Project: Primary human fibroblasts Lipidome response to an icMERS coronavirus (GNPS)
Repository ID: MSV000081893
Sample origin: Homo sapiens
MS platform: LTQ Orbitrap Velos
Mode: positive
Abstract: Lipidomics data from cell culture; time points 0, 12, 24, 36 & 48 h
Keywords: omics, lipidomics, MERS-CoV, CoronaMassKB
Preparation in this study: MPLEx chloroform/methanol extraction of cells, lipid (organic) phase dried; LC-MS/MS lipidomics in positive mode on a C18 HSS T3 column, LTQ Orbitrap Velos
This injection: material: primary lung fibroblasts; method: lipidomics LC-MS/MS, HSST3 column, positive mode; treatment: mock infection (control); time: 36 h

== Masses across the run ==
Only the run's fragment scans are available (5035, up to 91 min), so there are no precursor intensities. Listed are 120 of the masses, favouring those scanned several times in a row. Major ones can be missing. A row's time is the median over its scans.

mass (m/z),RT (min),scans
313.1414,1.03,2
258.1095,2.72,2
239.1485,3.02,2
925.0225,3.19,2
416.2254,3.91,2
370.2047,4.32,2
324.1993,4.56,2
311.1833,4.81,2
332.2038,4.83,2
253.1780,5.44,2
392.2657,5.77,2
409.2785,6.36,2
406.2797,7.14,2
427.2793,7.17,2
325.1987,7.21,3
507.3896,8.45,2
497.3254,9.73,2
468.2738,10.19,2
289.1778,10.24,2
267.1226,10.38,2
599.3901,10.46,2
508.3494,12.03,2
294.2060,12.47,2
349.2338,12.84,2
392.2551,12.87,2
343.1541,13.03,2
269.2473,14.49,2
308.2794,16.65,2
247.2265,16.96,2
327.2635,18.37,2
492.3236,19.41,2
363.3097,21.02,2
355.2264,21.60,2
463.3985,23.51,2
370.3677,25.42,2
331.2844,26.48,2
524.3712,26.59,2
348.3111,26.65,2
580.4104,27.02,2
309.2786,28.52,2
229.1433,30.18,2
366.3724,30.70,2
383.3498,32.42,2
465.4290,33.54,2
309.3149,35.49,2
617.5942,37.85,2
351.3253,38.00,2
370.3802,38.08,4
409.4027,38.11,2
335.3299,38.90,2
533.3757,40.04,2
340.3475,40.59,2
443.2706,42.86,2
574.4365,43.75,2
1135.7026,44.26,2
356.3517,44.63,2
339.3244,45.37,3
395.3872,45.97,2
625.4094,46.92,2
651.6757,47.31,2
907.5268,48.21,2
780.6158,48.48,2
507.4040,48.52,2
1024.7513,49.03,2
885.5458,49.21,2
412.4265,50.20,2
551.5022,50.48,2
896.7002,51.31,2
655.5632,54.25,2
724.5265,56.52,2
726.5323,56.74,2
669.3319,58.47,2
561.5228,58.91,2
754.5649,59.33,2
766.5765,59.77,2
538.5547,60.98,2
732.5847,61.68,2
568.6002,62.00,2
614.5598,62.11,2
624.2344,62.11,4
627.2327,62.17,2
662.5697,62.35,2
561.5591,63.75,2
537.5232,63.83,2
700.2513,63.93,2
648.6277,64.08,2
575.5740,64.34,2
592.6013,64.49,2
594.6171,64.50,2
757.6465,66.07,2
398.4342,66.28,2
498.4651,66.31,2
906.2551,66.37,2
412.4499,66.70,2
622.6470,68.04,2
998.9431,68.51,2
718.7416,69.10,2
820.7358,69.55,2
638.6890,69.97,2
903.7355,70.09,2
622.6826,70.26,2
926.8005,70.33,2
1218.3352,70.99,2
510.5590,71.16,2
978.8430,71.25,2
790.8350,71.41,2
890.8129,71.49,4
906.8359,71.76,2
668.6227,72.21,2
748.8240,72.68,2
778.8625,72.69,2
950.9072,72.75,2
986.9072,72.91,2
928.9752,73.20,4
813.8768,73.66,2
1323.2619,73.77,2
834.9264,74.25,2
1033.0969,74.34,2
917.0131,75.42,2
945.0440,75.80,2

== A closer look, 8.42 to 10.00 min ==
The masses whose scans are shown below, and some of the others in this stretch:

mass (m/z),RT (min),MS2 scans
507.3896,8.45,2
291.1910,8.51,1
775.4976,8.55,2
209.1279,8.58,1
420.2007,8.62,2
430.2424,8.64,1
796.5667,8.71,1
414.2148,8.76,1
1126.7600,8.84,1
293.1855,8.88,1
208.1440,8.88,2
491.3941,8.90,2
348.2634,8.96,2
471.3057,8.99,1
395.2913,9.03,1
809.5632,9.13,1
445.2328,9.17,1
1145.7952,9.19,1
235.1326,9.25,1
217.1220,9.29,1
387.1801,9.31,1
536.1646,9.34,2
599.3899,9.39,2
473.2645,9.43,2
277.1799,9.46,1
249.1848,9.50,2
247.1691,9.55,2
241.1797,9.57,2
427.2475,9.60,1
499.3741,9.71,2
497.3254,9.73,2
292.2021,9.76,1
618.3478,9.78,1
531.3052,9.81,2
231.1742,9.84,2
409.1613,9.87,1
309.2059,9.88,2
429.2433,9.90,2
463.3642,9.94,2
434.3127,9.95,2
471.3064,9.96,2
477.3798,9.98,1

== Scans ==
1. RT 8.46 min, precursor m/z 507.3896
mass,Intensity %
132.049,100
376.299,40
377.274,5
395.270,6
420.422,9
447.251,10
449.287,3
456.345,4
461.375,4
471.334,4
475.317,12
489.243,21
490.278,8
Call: Tentative composition C28H51N4O4+. This scan alone may not settle the call. Much of the strong signal is not assigned to this ion.

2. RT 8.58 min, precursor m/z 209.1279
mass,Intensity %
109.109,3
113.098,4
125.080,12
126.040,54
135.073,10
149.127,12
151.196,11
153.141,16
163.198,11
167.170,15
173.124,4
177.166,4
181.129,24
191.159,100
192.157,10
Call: Tentative composition C11H17N2O2+. Much of the strong signal is not assigned to this ion.

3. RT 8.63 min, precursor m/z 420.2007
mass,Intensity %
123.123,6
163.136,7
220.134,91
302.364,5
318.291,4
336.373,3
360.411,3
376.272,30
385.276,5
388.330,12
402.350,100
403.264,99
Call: Tentative composition C22H30NO7+. Much of the strong signal is not assigned to this ion.

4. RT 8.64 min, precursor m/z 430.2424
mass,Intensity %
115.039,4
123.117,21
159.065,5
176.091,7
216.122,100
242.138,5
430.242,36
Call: [M+H]+ of C21H35NO8, probably COC(=O)CCC(=O)OCCN1C(C)(C)CC(OC(=O)CCC(=O)OC)CC1(C)C. Estimated probability 0.76. Likely class: Carboxylic acids and derivatives.
Ranked candidates for C21H35NO8 [M+H]+:
  COC(=O)CCC(=O)OCCN1C(C)(C)CC(OC(=O)CCC(=O)OC)CC1(C)C, p=0.76
  not listed, p=0.24
Fragment ions:
  123.117 C9H15+
  159.065 C7H11O4+ (*CCOC(=O)CCC(=O)OC)
  176.091 C7H14NO4+
  216.122 C10H18NO4+
  242.138 C12H20NO4+
  430.242 C21H36NO8+ precursor

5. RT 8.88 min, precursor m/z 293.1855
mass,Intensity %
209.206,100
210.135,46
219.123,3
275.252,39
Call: Tentative composition C16H25N2O3+.

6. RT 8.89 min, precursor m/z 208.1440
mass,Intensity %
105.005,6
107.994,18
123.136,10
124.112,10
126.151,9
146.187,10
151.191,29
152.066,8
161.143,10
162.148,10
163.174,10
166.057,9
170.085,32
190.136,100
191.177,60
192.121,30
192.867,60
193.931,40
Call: The ion is C11H18N3O+. This scan alone may not settle the call.

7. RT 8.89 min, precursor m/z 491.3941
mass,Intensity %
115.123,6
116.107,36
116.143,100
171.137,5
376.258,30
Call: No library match. Formula candidates: C28H51N4O3+ 0.46. Small ions: 116.143 C7H18N+, 115.123 C6H15N2+.

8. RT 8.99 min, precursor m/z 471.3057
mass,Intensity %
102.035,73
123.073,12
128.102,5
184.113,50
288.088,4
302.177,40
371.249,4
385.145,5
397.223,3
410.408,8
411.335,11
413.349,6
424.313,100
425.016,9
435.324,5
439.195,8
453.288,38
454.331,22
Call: Tentative composition C24H43N2O7+. This scan alone may not settle the call.

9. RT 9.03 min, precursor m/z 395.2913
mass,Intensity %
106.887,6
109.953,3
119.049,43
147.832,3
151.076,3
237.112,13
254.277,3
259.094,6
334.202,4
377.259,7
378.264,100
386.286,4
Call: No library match. Formula candidates: C22H39N2O4+ 0.69. Under C22H39N2O4+: assigned ions: 378.264 C22H36NO4+, 237.112 C13H17O4+, 119.049 C8H7O+. Precursor loses NH3 to 378.264.

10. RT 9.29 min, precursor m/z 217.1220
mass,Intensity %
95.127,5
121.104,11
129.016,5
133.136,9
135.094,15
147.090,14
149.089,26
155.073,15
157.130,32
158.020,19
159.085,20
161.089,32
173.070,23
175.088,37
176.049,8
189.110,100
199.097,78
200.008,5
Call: The ion is C14H17O2+. This scan alone may not settle the call. Much of the strong signal is not assigned to this ion.

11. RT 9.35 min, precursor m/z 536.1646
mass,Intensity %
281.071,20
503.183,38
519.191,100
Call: Likely siloxane background ion. This scan alone may not settle the call. Estimated probability 0.93.

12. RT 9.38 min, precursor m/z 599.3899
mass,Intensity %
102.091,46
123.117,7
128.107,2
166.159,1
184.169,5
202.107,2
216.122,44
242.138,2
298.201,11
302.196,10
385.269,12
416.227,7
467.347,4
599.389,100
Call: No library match. Formula candidates: C31H55N2O9+ 0.11. Small ions: 123.117 C9H15+.

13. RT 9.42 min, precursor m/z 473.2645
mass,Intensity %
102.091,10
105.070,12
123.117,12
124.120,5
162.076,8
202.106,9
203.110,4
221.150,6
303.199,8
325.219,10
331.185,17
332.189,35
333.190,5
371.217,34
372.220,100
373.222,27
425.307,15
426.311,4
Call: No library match. Formula: undetermined. Small ions: 123.117 C9H15+, 105.070 C8H9+.

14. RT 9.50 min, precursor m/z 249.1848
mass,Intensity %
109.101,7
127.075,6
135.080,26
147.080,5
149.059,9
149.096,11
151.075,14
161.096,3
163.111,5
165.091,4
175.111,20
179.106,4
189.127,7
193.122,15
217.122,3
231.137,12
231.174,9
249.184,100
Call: The ion is C16H25O2+. Estimated probability 1.00.
Fragment ions:
  109.101 C8H13+
  127.075 C7H11O2+
  135.080 C9H11O+
  147.080 C10H11O+
  149.059 C9H9O2+
  149.096 C10H13O+
  151.075 C9H11O2+ (C7H14 lost)
  161.096 C11H13O+ (C5H12O lost)
  163.111 C11H15O+ (C5H10O lost)
  165.091 C10H13O2+ (C6H12 lost)
  175.111 C12H15O+ (C4H10O lost)
  179.106 C11H15O2+ (C5H10 lost)
  189.127 C13H17O+ (C3H8O lost)
  193.122 C12H17O2+ (C4H8 lost)
  231.174 C16H23O+ (H2O lost)
  249.184 C16H25O2+ precursor

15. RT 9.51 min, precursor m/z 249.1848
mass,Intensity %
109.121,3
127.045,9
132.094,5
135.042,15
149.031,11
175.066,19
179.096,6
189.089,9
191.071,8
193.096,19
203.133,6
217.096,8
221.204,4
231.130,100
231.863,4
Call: The ion is C16H25O2+. This scan alone may not settle the call. Much of the strong signal is not assigned to this ion.

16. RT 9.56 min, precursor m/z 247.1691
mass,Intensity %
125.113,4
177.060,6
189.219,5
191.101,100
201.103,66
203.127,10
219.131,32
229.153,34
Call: The ion is C16H23O2+. This scan alone may not settle the call. Much of the strong signal is not assigned to this ion.

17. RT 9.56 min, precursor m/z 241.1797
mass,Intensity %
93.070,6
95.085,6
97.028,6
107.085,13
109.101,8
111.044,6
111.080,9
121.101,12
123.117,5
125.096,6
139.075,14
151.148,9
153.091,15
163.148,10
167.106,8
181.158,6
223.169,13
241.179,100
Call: The ion is C14H25O3+. Estimated probability 1.00.
Fragment ions:
  93.070 C7H9+
  95.085 C7H11+
  97.028 C5H5O2+
  107.085 C8H11+
  109.101 C8H13+
  111.044 C6H7O2+
  111.080 C7H11O+
  121.101 C9H13+
  123.117 C9H15+
  125.096 C8H13O+
  139.075 C8H11O2+
  151.148 C11H19+ (C3H6O3 lost)
  153.091 C9H13O2+ (C5H12O lost)
  163.148 C12H19+ (C2H6O3 lost)
  167.106 C10H15O2+ (C4H10O lost)
  181.158 C12H21O+ (C2H4O2 lost)
  223.169 C14H23O2+ (H2O lost)
  241.179 C14H25O3+ precursor

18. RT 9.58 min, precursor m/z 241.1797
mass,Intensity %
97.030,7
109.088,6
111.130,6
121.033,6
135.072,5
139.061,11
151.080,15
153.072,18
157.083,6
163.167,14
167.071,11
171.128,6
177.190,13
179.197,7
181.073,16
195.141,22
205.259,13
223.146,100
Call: The ion is C14H25O3+. This scan alone may not settle the call. Much of the strong signal is not assigned to this ion.

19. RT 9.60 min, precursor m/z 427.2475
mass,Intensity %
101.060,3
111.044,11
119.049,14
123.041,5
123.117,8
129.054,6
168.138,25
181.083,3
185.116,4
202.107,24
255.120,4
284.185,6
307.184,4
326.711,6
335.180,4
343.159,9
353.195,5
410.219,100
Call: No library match. Formula: undetermined. Precursor loses NH3 to 410.219. Small ions: 123.117 C9H15+.

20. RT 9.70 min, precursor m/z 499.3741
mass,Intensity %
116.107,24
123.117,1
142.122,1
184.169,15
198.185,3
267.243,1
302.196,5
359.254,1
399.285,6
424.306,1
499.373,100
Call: Likely formula C27H50N2O6 ([M+H]+, ion C27H51N2O6+). Estimated probability 0.94.
Fragment ions:
  116.107 C6H14NO+
  123.117 C9H15+
  142.122 C8H16NO+
  184.169 C11H22NO+
  198.185 C12H24NO+
  267.243 C16H31N2O+
  302.196 C15H28NO5+
  359.254 C18H35N2O5+
  399.285 C21H39N2O5+
  499.373 C27H51N2O6+ precursor

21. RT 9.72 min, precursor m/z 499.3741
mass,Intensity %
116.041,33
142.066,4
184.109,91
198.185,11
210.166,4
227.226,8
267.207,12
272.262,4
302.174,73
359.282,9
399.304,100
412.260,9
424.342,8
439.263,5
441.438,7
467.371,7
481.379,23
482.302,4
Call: The ion is C27H51N2O6+. This scan alone may not settle the call.

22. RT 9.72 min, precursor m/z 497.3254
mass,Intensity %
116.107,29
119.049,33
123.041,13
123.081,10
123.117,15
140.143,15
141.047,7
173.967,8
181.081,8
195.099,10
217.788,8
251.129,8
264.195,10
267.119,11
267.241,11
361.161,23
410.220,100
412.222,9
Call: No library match. Formula: undetermined. Small ions: 140.143 C9H18N+, 123.117 C9H15+, 123.081 C8H11O+.

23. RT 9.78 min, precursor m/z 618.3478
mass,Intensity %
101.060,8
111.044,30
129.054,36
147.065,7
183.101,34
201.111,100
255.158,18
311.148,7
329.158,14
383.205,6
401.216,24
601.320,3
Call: [M+NH4]+ of C30H48O12, probably (AA-BD)3 cyclic, O=C1CCCCC(=O)OCCCCOC(=O)CCCCC(=O)OCCCCOC(=O)CCCCC(=O)OCCCCO1. Estimated probability 0.82. Likely class: Carboxylic acids and derivatives.
Ranked candidates for C30H48O12 [M+NH4]+:
  (AA-BD)3 cyclic, O=C1CCCCC(=O)OCCCCOC(=O)CCCCC(=O)OCCCCOC(=O)CCCCC(=O)OCCCCO1, p=0.82
  not listed, p=0.18
Fragment ions:
  101.060 C5H9O2+
  111.044 C6H7O2+
  129.054 C6H9O3+
  147.065 C6H11O4+
  183.101 C10H15O3+
  201.111 C10H17O4+
  255.158 C14H23O4+
  311.148 C16H23O6+
  329.158 C16H25O7+
  383.205 C20H31O7+
  401.216 C20H33O8+

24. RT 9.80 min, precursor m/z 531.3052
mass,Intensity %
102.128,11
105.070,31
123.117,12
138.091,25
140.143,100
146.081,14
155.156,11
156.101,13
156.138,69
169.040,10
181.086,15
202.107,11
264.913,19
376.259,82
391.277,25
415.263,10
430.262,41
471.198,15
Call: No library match. Formula candidates: C29H43N2O7+ 0.12. Small ions: 146.081 C6H12NO3+, 140.143 C9H18N+, 123.117 C9H15+, 105.070 C8H9+, 102.128 C6H16N+.

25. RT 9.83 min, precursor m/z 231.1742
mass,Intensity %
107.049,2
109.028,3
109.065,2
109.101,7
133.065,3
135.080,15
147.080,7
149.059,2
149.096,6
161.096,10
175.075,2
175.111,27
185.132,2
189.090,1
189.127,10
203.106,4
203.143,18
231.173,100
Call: The ion is C16H23O+. Estimated probability 0.99.
Fragment ions:
  107.049 C7H7O+
  109.065 C7H9O+
  109.101 C8H13+
  133.065 C9H9O+ (C7H14 lost)
  135.080 C9H11O+ (C7H12 lost)
  147.080 C10H11O+ (C6H12 lost)
  149.096 C10H13O+ (C6H10 lost)
  161.096 C11H13O+ (C5H10 lost)
  175.111 C12H15O+ (C4H8 lost)
  185.132 C14H17+ (C2H6O lost)
  189.127 C13H17O+ (C3H6 lost)
  203.143 C14H19O+ (C2H4 lost)
  231.173 C16H23O+ precursor

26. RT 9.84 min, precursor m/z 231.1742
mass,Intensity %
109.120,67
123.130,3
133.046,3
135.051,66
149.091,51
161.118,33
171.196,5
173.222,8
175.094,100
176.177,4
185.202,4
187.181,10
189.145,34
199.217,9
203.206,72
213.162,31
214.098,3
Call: The ion is C16H23O+. This scan alone may not settle the call. Much of the strong signal is not assigned to this ion.

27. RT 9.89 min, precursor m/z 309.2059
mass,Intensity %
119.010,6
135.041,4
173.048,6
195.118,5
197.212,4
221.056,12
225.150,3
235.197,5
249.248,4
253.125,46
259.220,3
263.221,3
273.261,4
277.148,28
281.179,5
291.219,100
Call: The ion is C18H29O4+. This scan alone may not settle the call. Much of the strong signal is not assigned to this ion.

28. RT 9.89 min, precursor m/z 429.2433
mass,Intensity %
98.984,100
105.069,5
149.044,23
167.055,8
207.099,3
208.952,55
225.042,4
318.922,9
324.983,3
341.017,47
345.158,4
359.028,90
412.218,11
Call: Likely siloxane background ion. Estimated probability 0.95.

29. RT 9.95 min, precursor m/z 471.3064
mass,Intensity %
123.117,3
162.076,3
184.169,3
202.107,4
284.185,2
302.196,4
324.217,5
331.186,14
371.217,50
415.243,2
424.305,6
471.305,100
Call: Tentative composition C24H43N2O7+. Estimated probability 0.78.
Fragment ions:
  123.117 C9H15+
  162.076 C6H12NO4+
  184.169 C11H22NO+
  202.107 C9H16NO4+
  302.196 C15H28NO5+
  324.217 C18H30NO4+
  331.186 C15H27N2O6+
  371.217 C18H31N2O6+
  415.243 C20H35N2O7+ (C4H8 lost)
  471.305 C24H43N2O7+ precursor

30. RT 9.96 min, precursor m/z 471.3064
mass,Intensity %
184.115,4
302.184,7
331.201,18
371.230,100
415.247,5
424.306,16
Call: Tentative composition C24H43N2O7+. This scan alone may not settle the call. Estimated probability 0.76.

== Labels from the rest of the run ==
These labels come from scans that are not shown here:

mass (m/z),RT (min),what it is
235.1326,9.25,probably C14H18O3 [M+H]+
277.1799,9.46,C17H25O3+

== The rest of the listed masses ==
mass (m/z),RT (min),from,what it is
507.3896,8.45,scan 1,tentatively C28H51N4O4+ (the spectrum may be mixed)
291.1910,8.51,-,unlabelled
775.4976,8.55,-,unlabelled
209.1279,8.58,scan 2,tentatively C11H17N2O2+ (the spectrum may be mixed)
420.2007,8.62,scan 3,tentatively C22H30NO7+ (the spectrum may be mixed)
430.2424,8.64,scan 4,"likely COC(=O)CCC(=O)OCCN1C(C)(C)CC(OC(=O)CCC(=O)OC)CC1(C)C, C21H35NO8 [M+H]+, usually a lab contaminant"
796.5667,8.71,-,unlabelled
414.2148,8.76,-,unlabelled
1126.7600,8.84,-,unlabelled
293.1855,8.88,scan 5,tentatively C16H25N2O3+
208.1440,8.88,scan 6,probably C11H18N3O+
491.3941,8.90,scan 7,unlabelled
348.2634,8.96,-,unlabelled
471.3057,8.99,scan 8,tentatively C24H43N2O7+
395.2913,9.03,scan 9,unlabelled
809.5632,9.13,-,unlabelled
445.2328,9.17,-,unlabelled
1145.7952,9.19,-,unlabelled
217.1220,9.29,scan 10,probably C14H17O2+ (the spectrum may be mixed)
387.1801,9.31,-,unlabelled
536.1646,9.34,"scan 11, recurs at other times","probably a siloxane background ion (perhaps background, or a peak's tail)"
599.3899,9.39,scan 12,unlabelled
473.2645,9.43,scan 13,unlabelled
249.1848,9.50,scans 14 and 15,C16H25O2+
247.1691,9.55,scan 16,probably C16H23O2+ (the spectrum may be mixed)
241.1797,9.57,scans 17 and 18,C14H25O3+
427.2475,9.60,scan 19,unlabelled
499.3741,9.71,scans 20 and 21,probably C27H50N2O6 [M+H]+
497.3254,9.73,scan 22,unlabelled
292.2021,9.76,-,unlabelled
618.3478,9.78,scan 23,"likely (AA-BD)3 cyclic, C30H48O12 [M+NH4]+, usually a lab contaminant"
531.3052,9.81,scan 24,unlabelled
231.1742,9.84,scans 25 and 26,C16H23O+
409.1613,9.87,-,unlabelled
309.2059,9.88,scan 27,probably C18H29O4+ (the spectrum may be mixed)
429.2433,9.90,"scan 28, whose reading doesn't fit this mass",unlabelled
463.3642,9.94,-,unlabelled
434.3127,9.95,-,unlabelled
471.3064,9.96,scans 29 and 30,tentatively C24H43N2O7+
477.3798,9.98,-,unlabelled